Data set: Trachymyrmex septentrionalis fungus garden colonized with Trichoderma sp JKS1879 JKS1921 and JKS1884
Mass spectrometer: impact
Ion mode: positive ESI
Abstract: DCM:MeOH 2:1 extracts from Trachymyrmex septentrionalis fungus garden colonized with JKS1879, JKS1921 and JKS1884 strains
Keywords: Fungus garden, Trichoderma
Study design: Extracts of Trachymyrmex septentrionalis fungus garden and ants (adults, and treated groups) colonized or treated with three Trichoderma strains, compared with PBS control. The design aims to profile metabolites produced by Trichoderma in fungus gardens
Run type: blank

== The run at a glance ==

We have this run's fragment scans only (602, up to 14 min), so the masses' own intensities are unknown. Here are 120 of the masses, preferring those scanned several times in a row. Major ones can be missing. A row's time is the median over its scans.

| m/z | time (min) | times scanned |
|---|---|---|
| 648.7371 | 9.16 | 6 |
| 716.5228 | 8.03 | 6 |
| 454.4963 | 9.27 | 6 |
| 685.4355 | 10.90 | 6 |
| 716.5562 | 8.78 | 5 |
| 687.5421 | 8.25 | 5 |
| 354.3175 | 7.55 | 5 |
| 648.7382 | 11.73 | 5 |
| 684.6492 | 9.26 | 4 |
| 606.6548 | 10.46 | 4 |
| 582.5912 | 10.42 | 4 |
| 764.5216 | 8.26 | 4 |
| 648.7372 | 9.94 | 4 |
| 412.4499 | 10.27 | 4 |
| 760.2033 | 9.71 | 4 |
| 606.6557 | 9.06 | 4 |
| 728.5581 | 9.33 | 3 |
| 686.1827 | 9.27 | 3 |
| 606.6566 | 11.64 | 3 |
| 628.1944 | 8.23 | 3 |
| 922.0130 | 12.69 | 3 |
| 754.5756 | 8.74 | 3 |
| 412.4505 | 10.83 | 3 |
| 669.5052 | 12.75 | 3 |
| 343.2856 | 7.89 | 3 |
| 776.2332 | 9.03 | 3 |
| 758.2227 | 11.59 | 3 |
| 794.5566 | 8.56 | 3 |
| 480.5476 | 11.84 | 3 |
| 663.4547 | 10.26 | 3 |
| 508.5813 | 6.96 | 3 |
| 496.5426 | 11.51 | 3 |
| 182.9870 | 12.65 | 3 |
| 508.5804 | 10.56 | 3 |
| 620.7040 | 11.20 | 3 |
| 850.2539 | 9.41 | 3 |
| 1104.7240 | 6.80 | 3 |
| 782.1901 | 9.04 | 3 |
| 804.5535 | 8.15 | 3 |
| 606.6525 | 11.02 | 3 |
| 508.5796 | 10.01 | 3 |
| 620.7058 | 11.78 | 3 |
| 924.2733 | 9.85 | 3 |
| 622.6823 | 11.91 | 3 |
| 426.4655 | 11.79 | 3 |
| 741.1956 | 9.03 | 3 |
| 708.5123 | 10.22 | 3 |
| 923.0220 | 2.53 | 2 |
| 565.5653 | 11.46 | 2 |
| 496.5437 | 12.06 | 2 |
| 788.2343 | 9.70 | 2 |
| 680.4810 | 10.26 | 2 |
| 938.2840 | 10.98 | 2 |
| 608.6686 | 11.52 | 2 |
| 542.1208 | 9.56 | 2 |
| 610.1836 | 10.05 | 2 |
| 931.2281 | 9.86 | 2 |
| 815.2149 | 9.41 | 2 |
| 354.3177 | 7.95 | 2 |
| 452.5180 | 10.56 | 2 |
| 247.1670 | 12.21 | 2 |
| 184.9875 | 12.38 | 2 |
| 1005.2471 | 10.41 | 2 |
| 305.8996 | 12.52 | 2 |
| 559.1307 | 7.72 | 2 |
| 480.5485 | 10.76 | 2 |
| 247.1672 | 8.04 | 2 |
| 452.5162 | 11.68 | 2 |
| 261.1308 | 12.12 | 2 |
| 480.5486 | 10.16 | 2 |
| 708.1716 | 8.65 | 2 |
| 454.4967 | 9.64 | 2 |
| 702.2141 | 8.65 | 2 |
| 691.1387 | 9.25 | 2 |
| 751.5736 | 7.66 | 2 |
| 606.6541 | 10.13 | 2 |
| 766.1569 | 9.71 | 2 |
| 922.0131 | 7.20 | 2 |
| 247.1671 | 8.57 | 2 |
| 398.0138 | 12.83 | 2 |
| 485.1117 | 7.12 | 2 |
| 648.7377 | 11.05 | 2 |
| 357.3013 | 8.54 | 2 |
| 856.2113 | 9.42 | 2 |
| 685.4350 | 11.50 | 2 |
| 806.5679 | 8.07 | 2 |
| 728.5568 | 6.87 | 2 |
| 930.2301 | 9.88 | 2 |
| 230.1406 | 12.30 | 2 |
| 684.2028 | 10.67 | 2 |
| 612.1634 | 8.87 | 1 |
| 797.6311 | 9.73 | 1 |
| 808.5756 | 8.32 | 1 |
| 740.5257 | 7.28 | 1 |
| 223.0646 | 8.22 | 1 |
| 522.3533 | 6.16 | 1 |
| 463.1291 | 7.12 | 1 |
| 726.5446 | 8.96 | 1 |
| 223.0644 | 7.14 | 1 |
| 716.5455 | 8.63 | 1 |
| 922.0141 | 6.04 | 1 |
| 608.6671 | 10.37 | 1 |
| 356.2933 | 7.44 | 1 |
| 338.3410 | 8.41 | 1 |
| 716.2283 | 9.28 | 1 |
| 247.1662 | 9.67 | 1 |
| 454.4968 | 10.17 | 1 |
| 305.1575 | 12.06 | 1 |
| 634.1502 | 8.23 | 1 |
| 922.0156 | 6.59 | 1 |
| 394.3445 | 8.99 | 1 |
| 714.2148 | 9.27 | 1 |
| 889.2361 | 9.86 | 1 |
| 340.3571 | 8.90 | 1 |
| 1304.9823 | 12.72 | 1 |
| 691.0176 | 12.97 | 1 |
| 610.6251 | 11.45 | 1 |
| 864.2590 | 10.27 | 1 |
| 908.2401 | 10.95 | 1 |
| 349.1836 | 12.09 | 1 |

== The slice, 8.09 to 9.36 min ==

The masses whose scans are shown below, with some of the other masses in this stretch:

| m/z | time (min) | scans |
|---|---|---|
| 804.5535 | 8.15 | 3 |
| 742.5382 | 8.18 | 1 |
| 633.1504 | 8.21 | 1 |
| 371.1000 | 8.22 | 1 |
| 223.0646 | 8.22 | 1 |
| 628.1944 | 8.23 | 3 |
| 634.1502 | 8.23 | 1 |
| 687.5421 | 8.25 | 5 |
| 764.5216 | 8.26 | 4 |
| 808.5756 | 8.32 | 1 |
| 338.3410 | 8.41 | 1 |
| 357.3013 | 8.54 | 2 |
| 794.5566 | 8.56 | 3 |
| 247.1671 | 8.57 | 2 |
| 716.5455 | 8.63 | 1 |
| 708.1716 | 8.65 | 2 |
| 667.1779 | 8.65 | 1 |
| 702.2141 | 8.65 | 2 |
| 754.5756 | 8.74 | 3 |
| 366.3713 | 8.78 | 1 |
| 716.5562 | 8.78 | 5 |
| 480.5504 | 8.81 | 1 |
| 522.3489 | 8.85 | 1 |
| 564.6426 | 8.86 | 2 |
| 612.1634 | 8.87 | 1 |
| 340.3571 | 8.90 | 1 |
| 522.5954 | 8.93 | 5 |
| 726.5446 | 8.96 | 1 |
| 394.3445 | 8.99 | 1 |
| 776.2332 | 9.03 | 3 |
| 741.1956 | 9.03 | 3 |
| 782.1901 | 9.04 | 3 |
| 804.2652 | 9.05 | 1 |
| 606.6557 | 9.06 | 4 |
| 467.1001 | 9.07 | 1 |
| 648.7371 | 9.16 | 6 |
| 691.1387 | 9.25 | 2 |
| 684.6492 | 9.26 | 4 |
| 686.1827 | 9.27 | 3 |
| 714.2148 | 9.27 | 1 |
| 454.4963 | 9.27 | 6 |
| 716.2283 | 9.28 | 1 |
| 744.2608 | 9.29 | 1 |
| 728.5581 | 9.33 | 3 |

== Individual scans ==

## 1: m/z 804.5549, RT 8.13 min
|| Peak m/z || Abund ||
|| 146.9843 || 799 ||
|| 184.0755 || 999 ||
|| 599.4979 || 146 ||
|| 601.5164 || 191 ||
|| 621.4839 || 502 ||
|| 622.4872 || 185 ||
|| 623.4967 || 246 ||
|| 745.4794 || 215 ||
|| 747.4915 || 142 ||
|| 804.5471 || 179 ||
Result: Ion formula C44H80NNaO8P+; adduct and structure open. Likely class: Glycerophospholipids. This scan alone may not settle the call.
Annotated peaks:
146.9843: C4H4O4P+
745.4794: C41H71NaO8P+ (loss of C3H9N)
804.5471: C44H80NNaO8P+ precursor

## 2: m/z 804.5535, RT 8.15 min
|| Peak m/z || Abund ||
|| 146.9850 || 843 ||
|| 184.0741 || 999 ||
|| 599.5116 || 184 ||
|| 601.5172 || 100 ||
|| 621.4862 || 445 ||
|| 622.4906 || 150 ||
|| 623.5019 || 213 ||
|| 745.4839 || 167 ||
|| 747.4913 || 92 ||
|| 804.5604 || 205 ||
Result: Ion formula C44H80NNaO8P+; adduct and structure open. Likely class: Glycerophospholipids. This scan alone may not settle the call.
Annotated peaks:
146.9850: C4H4O4P+
745.4839: C41H71NaO8P+ (loss of C3H9N)
804.5604: C44H80NNaO8P+ precursor

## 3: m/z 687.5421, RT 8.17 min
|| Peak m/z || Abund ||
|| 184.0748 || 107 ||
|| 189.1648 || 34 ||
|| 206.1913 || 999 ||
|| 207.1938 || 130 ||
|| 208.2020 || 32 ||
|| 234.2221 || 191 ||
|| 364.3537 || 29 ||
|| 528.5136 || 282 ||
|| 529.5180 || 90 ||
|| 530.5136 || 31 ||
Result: Probably PE-Cer 36:2;O2, C38H75N2O6P, as [M+H]+.
Annotated peaks:
184.0748: C5H15NO4P+
206.1913: C14H24N+
234.2221: C16H28N+

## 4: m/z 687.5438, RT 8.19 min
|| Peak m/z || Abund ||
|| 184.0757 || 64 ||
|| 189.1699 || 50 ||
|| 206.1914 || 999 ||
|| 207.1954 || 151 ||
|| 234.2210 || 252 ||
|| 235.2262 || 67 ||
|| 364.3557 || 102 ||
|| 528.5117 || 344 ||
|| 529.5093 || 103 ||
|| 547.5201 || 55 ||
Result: Probably PE-Cer 36:2;O2, C38H75N2O6P, as [M+H]+.
Annotated peaks:
206.1914: C14H24N+

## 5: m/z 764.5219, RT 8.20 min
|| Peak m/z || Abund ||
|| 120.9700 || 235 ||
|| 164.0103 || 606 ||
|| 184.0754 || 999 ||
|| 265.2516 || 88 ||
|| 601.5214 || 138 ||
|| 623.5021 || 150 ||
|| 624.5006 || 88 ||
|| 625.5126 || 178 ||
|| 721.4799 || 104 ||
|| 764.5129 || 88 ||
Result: Ion formula C41H76NNaO8P+; adduct and structure open. Likely class: Glycerophospholipids.
Annotated peaks:
120.9700: C2H2O4P+
265.2516: C16H34NaO+
623.5021: C39H68NaO4+ (loss of C2H8NO4P)
721.4799: C39H71NaO8P+ (loss of C2H5N)

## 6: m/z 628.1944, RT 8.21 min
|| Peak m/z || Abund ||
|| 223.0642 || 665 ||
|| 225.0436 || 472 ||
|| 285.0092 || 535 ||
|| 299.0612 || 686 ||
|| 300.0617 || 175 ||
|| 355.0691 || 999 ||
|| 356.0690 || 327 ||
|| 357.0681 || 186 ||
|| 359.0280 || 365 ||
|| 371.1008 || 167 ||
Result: Reads as siloxane background ion.

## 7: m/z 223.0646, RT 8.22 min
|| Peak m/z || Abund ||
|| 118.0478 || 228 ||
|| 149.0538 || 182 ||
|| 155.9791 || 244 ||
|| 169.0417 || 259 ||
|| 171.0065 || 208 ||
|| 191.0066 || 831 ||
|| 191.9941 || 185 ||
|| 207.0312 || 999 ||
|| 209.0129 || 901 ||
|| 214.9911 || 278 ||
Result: Ion formula probably C13H13NaP+. Possibly formed in the source. Some main peaks are unassigned, so the spectrum may be mixed.

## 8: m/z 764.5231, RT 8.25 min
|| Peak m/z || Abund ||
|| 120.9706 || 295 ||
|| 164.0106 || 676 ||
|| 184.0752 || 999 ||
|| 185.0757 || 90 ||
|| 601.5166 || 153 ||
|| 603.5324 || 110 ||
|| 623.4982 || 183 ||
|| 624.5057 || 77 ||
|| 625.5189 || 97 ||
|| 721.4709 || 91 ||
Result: Ion formula C41H76NNaO8P+; adduct and structure open. Likely class: Glycerophospholipids.
Annotated peaks:
624.5057: C40H66NO4+

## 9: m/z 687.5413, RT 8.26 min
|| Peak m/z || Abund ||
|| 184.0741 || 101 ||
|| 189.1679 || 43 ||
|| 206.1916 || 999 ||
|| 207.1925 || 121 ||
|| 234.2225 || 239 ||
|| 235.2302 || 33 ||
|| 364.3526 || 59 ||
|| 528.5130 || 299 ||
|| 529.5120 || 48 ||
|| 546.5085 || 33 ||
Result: Probably PE-Cer 36:2;O2, C38H75N2O6P, as [M+H]+.
Annotated peaks:
184.0741: C5H15NO4P+
206.1916: C14H24N+
234.2225: C16H28N+

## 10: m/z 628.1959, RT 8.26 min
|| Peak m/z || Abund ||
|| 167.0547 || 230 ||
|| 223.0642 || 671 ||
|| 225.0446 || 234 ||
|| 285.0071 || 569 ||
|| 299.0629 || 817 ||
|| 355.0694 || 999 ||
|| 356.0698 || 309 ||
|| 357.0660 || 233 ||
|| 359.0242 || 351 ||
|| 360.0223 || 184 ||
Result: Reads as siloxane background ion.

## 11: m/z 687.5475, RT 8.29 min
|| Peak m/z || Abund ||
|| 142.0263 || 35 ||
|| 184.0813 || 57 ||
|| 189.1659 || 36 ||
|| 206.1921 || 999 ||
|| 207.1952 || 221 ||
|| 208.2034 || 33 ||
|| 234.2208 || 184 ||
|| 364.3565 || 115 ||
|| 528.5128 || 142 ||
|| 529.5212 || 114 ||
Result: Probably PE-Cer 36:2;O2, C38H75N2O6P, as [M+H]+.
Annotated peaks:
206.1921: C14H24N+
364.3565: C24H46NO+

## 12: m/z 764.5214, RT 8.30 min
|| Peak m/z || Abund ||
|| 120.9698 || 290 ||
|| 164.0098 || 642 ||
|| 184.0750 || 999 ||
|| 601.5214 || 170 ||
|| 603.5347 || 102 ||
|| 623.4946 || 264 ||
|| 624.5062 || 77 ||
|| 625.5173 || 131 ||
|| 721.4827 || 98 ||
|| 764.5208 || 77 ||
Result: Ion formula probably C41H76NNaO8P+.
Annotated peaks:
120.9698: C2H2O4P+
164.0098: C2H8NNaO4P+
624.5062: C40H66NO4+
721.4827: C39H71NaO8P+ (loss of C2H5N)
764.5208: C41H76NNaO8P+ precursor

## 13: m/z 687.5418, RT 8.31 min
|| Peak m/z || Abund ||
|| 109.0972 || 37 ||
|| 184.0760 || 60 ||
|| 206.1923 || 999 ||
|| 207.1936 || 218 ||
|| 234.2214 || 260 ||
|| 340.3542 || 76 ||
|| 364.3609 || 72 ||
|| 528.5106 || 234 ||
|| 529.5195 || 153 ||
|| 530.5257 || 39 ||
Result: Probably PE-Cer 36:2;O2, C38H75N2O6P, as [M+H]+.
Annotated peaks:
184.0760: C12H10NO+
206.1923: C14H24N+
234.2214: C16H28N+
364.3609: C24H46NO+

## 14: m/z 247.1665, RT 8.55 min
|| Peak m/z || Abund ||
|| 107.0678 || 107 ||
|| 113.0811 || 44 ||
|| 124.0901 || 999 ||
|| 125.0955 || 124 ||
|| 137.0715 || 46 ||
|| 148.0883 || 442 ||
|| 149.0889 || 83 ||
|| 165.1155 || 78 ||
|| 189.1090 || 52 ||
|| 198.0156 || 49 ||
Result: Ion formula probably C12H19N6+. This spectrum alone may not be enough to confirm it. Some main peaks are unassigned, so the spectrum may be mixed.

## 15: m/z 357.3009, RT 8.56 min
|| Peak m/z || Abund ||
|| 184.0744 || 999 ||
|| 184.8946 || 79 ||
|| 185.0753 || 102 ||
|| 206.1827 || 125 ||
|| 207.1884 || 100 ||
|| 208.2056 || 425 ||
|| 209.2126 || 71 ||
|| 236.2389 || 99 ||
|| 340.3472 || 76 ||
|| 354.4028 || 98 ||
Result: Ranked ion formulas (unconfirmed): C22H37N4+ 0.15.

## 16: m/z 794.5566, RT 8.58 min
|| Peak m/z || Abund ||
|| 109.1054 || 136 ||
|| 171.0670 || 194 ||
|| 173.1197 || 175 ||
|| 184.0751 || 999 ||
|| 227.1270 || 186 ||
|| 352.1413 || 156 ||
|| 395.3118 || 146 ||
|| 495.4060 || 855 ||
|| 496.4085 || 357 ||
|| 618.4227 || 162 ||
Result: Not annotated.

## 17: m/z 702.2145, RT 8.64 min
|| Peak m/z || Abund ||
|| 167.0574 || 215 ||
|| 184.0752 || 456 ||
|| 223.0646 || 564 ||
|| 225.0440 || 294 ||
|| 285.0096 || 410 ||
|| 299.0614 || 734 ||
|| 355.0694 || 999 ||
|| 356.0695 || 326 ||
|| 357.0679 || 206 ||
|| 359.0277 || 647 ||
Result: Reads as siloxane background ion.

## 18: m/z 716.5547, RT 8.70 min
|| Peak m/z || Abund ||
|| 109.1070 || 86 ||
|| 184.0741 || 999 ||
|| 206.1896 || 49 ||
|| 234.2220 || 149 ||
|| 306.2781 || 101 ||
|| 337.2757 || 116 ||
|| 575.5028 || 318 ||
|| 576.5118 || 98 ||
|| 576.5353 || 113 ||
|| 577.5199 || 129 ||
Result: Lipid: PC O-32:2 (C40H78NO7P, [M+H]+).
Annotated peaks:
184.0741: C5H15NO4P+
234.2220: C16H28N+
337.2757: C21H37O3+
576.5118: C33H71NO4P+ (loss of C7H8O3)
576.5353: C37H70NO3+ (loss of C3H9O4P)
577.5199: C37H69O4+ (loss of C3H10NO3P)

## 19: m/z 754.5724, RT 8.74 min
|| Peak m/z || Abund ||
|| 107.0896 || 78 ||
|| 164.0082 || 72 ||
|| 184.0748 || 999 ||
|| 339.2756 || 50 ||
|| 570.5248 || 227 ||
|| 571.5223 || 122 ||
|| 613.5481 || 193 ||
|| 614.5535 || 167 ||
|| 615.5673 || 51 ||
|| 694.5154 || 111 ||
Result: Ion formula probably C43H81NO7P+. Likely class: Glycerophospholipids.
Annotated peaks:
184.0748: C5H15NO4P+
614.5535: C40H72NO3+ (loss of C3H9O4P)
694.5154: C40H73NO6P+ (loss of C3H8O)

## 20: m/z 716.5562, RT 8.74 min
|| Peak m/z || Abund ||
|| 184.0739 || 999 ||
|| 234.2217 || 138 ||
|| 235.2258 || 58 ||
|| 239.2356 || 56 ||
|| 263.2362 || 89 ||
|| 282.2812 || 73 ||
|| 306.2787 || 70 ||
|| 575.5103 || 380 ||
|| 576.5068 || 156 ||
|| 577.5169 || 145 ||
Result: ether phosphatidylcholine; PC O-32:2; C40H78NO7P; [M+H]+. Only the total of carbons and double bonds is known.
Annotated peaks:
184.0739: C5H15NO4P+
234.2217: C16H28N+
282.2812: C18H36NO+
306.2787: C20H36NO+
575.5103: C37H67O4+

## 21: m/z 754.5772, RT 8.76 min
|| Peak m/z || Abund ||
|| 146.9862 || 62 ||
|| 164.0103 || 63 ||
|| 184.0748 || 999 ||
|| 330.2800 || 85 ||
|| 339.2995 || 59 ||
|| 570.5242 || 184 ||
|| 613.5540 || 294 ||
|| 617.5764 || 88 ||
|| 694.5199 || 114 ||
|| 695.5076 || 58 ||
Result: Ion formula probably C43H81NO7P+. Likely class: Glycerophospholipids.
Annotated peaks:
146.9862: C4H4O4P+
164.0103: C4H7NO4P+
184.0748: C5H15NO4P+
330.2800: C22H36NO+
694.5199: C40H73NO6P+ (loss of C3H8O)
695.5076: C40H72O7P+ (loss of C3H9N)

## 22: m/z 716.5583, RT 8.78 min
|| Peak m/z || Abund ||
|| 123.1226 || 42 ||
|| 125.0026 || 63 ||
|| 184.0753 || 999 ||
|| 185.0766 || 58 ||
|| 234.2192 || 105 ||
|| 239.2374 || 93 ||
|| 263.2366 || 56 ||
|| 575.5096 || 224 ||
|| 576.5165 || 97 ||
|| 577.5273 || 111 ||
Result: [M+H]+ of PC O-32:2, C40H78NO7P (rule-based lipid annotation). Only the total of carbons and double bonds is known.
Annotated peaks:
239.2374: C16H31O+
263.2366: C18H31O+
575.5096: C37H67O4+
576.5165: C33H71NO4P+ (loss of C7H8O3)

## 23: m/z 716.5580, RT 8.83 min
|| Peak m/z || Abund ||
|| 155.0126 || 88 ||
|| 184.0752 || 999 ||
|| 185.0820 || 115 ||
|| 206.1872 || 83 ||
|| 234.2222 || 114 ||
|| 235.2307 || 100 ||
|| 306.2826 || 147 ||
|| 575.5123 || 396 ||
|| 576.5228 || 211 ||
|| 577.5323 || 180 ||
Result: Lipid: PC O-32:2 (C40H78NO7P, [M+H]+). Only the total of carbons and double bonds is known.
Annotated peaks:
184.0752: C5H15NO4P+
185.0820: C9H13O4+
234.2222: C16H28N+
306.2826: C20H36NO+
577.5323: C34H74O4P+ (loss of C6H5NO3)

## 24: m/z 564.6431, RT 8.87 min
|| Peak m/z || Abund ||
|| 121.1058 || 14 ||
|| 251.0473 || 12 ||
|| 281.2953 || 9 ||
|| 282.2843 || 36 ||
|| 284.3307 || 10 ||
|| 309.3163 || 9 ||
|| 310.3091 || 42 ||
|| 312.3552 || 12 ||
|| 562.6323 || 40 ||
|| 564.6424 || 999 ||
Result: Ion formula probably C39H82N+.

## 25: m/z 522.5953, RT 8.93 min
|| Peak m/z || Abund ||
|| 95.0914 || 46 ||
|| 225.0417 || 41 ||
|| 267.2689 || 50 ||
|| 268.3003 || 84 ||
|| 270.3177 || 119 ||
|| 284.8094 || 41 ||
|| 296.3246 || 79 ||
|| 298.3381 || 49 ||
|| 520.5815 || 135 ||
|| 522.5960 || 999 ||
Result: Ion formula probably C36H76N+.

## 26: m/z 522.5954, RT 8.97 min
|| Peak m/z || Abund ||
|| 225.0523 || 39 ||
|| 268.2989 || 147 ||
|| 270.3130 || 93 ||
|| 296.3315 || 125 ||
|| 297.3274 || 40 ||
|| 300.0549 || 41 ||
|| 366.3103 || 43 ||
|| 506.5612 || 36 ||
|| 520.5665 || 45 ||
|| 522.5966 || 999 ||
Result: Ion formula probably C36H76N+.

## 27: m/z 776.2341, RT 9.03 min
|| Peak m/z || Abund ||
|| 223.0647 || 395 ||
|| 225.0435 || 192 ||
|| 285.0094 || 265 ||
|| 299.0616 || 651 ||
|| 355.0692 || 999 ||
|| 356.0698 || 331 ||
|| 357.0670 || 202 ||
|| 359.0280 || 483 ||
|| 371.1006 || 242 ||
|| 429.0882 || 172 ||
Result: Reads as siloxane background ion.

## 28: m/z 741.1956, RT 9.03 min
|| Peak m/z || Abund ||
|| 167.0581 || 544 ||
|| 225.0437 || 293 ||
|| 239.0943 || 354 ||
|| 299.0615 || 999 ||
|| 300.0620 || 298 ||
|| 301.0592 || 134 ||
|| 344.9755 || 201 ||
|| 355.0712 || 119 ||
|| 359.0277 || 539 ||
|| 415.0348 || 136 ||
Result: Reads as siloxane background ion.

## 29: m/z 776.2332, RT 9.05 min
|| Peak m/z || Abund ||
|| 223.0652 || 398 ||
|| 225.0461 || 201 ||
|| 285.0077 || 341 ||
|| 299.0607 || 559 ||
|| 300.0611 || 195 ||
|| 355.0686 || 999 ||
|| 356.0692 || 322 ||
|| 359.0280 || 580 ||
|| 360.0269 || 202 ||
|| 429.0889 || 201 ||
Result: Reads as siloxane background ion.

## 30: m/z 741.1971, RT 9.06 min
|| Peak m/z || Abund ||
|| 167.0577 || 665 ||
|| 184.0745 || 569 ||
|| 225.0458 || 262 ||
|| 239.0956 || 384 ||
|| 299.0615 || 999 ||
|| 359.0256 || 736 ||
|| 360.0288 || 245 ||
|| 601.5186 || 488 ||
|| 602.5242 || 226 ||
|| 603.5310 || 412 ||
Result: Reads as siloxane background ion. This scan alone may not settle the call.

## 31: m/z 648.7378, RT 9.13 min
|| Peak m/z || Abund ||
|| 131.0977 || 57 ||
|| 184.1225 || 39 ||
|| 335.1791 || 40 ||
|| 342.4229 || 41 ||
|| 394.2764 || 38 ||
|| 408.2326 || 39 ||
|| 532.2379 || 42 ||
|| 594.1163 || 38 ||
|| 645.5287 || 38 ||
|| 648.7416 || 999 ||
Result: Ion formula probably C45H94N+. This scan alone may not settle the call.

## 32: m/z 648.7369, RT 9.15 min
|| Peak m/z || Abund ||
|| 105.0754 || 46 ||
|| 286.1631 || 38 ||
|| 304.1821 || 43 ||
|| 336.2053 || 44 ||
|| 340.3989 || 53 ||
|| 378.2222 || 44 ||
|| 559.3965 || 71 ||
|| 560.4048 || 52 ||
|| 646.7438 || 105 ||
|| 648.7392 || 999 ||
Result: Ion formula probably C45H94N+. This scan alone may not settle the call.

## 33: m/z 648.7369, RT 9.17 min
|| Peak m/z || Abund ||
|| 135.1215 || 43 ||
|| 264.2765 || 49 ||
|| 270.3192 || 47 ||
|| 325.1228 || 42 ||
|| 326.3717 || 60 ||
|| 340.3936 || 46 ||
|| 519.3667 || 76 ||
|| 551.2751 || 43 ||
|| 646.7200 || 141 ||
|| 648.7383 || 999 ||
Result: Ion formula probably C45H94N+.

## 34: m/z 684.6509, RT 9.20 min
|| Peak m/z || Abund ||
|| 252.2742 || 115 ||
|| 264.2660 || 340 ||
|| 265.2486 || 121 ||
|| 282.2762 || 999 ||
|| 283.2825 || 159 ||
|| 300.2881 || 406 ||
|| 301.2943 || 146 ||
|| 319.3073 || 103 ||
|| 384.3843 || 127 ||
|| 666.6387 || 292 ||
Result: Ion formula C42H86NO5+; adduct and structure open. This scan alone may not settle the call. Some main peaks are unassigned, so the spectrum may be mixed.

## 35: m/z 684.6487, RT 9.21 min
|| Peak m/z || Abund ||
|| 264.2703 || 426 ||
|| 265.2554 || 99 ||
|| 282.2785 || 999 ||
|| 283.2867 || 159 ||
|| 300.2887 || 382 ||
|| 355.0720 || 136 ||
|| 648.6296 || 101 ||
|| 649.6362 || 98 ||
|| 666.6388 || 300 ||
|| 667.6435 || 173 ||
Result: A weak lead: Cer 42:0;O4, C42H85NO5, [M+H]+.
Annotated peaks:
264.2703: C18H34N+
265.2554: C18H33O+
282.2785: C18H36NO+
648.6296: C42H82NO3+ (loss of 2 H2O)
666.6388: C42H84NO4+ (loss of H2O)

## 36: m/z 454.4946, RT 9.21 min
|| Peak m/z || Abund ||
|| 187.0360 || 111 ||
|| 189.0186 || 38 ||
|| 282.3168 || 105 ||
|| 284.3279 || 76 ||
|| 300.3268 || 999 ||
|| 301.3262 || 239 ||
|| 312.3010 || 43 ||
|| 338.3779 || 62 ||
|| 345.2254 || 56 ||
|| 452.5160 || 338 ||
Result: Ion formula probably C30H64NO+.
Annotated peaks:
282.3168: C19H40N+ (loss of C11H24O)
300.3268: C19H42NO+ (loss of C11H22)
338.3779: C23H48N+ (loss of C7H16O)

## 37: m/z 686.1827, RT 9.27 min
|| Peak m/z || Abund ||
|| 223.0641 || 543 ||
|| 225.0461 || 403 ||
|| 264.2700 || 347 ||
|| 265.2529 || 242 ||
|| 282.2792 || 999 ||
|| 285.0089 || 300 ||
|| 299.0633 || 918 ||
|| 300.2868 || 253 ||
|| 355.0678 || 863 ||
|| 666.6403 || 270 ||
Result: Reads as siloxane background ion.

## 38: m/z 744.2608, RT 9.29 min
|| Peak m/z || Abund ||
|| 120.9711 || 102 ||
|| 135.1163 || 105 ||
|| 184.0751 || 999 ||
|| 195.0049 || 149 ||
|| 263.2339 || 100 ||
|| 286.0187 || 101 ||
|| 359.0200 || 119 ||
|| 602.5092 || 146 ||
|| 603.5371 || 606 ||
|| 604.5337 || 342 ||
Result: No confident match or formula.

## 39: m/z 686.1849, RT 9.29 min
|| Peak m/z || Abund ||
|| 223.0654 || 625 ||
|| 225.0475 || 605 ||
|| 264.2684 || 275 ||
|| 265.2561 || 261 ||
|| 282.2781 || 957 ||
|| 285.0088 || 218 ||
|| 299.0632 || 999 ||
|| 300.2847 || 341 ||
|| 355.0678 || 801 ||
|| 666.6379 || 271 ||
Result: Reads as siloxane background ion.

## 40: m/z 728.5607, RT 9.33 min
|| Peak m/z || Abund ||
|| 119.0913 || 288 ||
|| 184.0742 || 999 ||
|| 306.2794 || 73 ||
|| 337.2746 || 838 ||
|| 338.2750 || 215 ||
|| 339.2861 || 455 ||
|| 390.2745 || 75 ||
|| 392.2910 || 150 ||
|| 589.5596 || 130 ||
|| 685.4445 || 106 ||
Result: Ion formula C41H79NO7P+; adduct and structure open. Likely class: Glycerophospholipids.
Annotated peaks:
184.0742: C5H15NO4P+
306.2794: C20H36NO+
337.2746: C21H37O3+
589.5596: C39H73O3+ (loss of C2H6NO4P)

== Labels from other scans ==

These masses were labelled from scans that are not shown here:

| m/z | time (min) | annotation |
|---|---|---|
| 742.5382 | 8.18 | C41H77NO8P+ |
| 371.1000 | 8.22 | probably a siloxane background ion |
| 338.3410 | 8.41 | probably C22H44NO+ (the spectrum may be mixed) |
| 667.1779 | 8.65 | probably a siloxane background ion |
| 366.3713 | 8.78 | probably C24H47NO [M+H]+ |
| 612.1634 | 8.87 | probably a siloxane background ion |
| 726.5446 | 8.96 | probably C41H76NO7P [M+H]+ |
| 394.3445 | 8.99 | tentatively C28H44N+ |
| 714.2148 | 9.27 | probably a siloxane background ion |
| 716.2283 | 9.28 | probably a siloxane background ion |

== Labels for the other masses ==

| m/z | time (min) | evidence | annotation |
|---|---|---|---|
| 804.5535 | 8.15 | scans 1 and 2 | probably C44H80NNaO8P+ |
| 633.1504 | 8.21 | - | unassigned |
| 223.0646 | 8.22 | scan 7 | tentatively C13H13NaP+ (the spectrum may be mixed) |
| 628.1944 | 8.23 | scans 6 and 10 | probably a siloxane background ion |
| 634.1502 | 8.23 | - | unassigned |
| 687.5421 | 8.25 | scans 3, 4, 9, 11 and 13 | likely PE-Cer 36:2;O2, C38H75N2O6P [M+H]+ |
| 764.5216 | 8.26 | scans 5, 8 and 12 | C41H76NNaO8P+ |
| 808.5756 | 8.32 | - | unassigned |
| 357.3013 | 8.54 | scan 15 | unassigned |
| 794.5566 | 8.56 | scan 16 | unassigned |
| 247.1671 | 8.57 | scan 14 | tentatively C12H19N6+ (the spectrum may be mixed) |
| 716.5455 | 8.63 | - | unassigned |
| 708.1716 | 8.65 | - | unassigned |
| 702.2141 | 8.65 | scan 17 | probably a siloxane background ion |
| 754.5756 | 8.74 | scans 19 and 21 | tentatively C43H81NO7P+ |
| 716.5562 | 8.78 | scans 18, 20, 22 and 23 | PC O-32:2, C40H78NO7P [M+H]+ |
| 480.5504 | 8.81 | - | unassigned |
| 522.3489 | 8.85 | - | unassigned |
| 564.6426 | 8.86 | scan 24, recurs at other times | tentatively C39H82N+ (perhaps background, or a peak's tail) |
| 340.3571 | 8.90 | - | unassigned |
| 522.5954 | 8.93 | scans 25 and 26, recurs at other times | tentatively C36H76N+ (perhaps background, or a peak's tail) |
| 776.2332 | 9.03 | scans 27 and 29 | probably a siloxane background ion |
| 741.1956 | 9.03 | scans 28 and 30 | probably a siloxane background ion |
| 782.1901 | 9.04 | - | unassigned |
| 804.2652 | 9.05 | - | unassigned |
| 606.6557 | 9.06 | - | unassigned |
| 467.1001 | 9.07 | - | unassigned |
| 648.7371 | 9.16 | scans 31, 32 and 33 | tentatively C45H94N+ |
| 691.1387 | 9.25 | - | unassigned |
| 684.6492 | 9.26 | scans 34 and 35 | tentatively Cer 42:0;O4, C42H85NO5 [M+H]+ |
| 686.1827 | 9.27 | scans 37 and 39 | probably a siloxane background ion |
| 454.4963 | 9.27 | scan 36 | tentatively C30H64NO+ |
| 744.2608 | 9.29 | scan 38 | unassigned |
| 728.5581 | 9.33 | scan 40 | C41H79NO7P+ |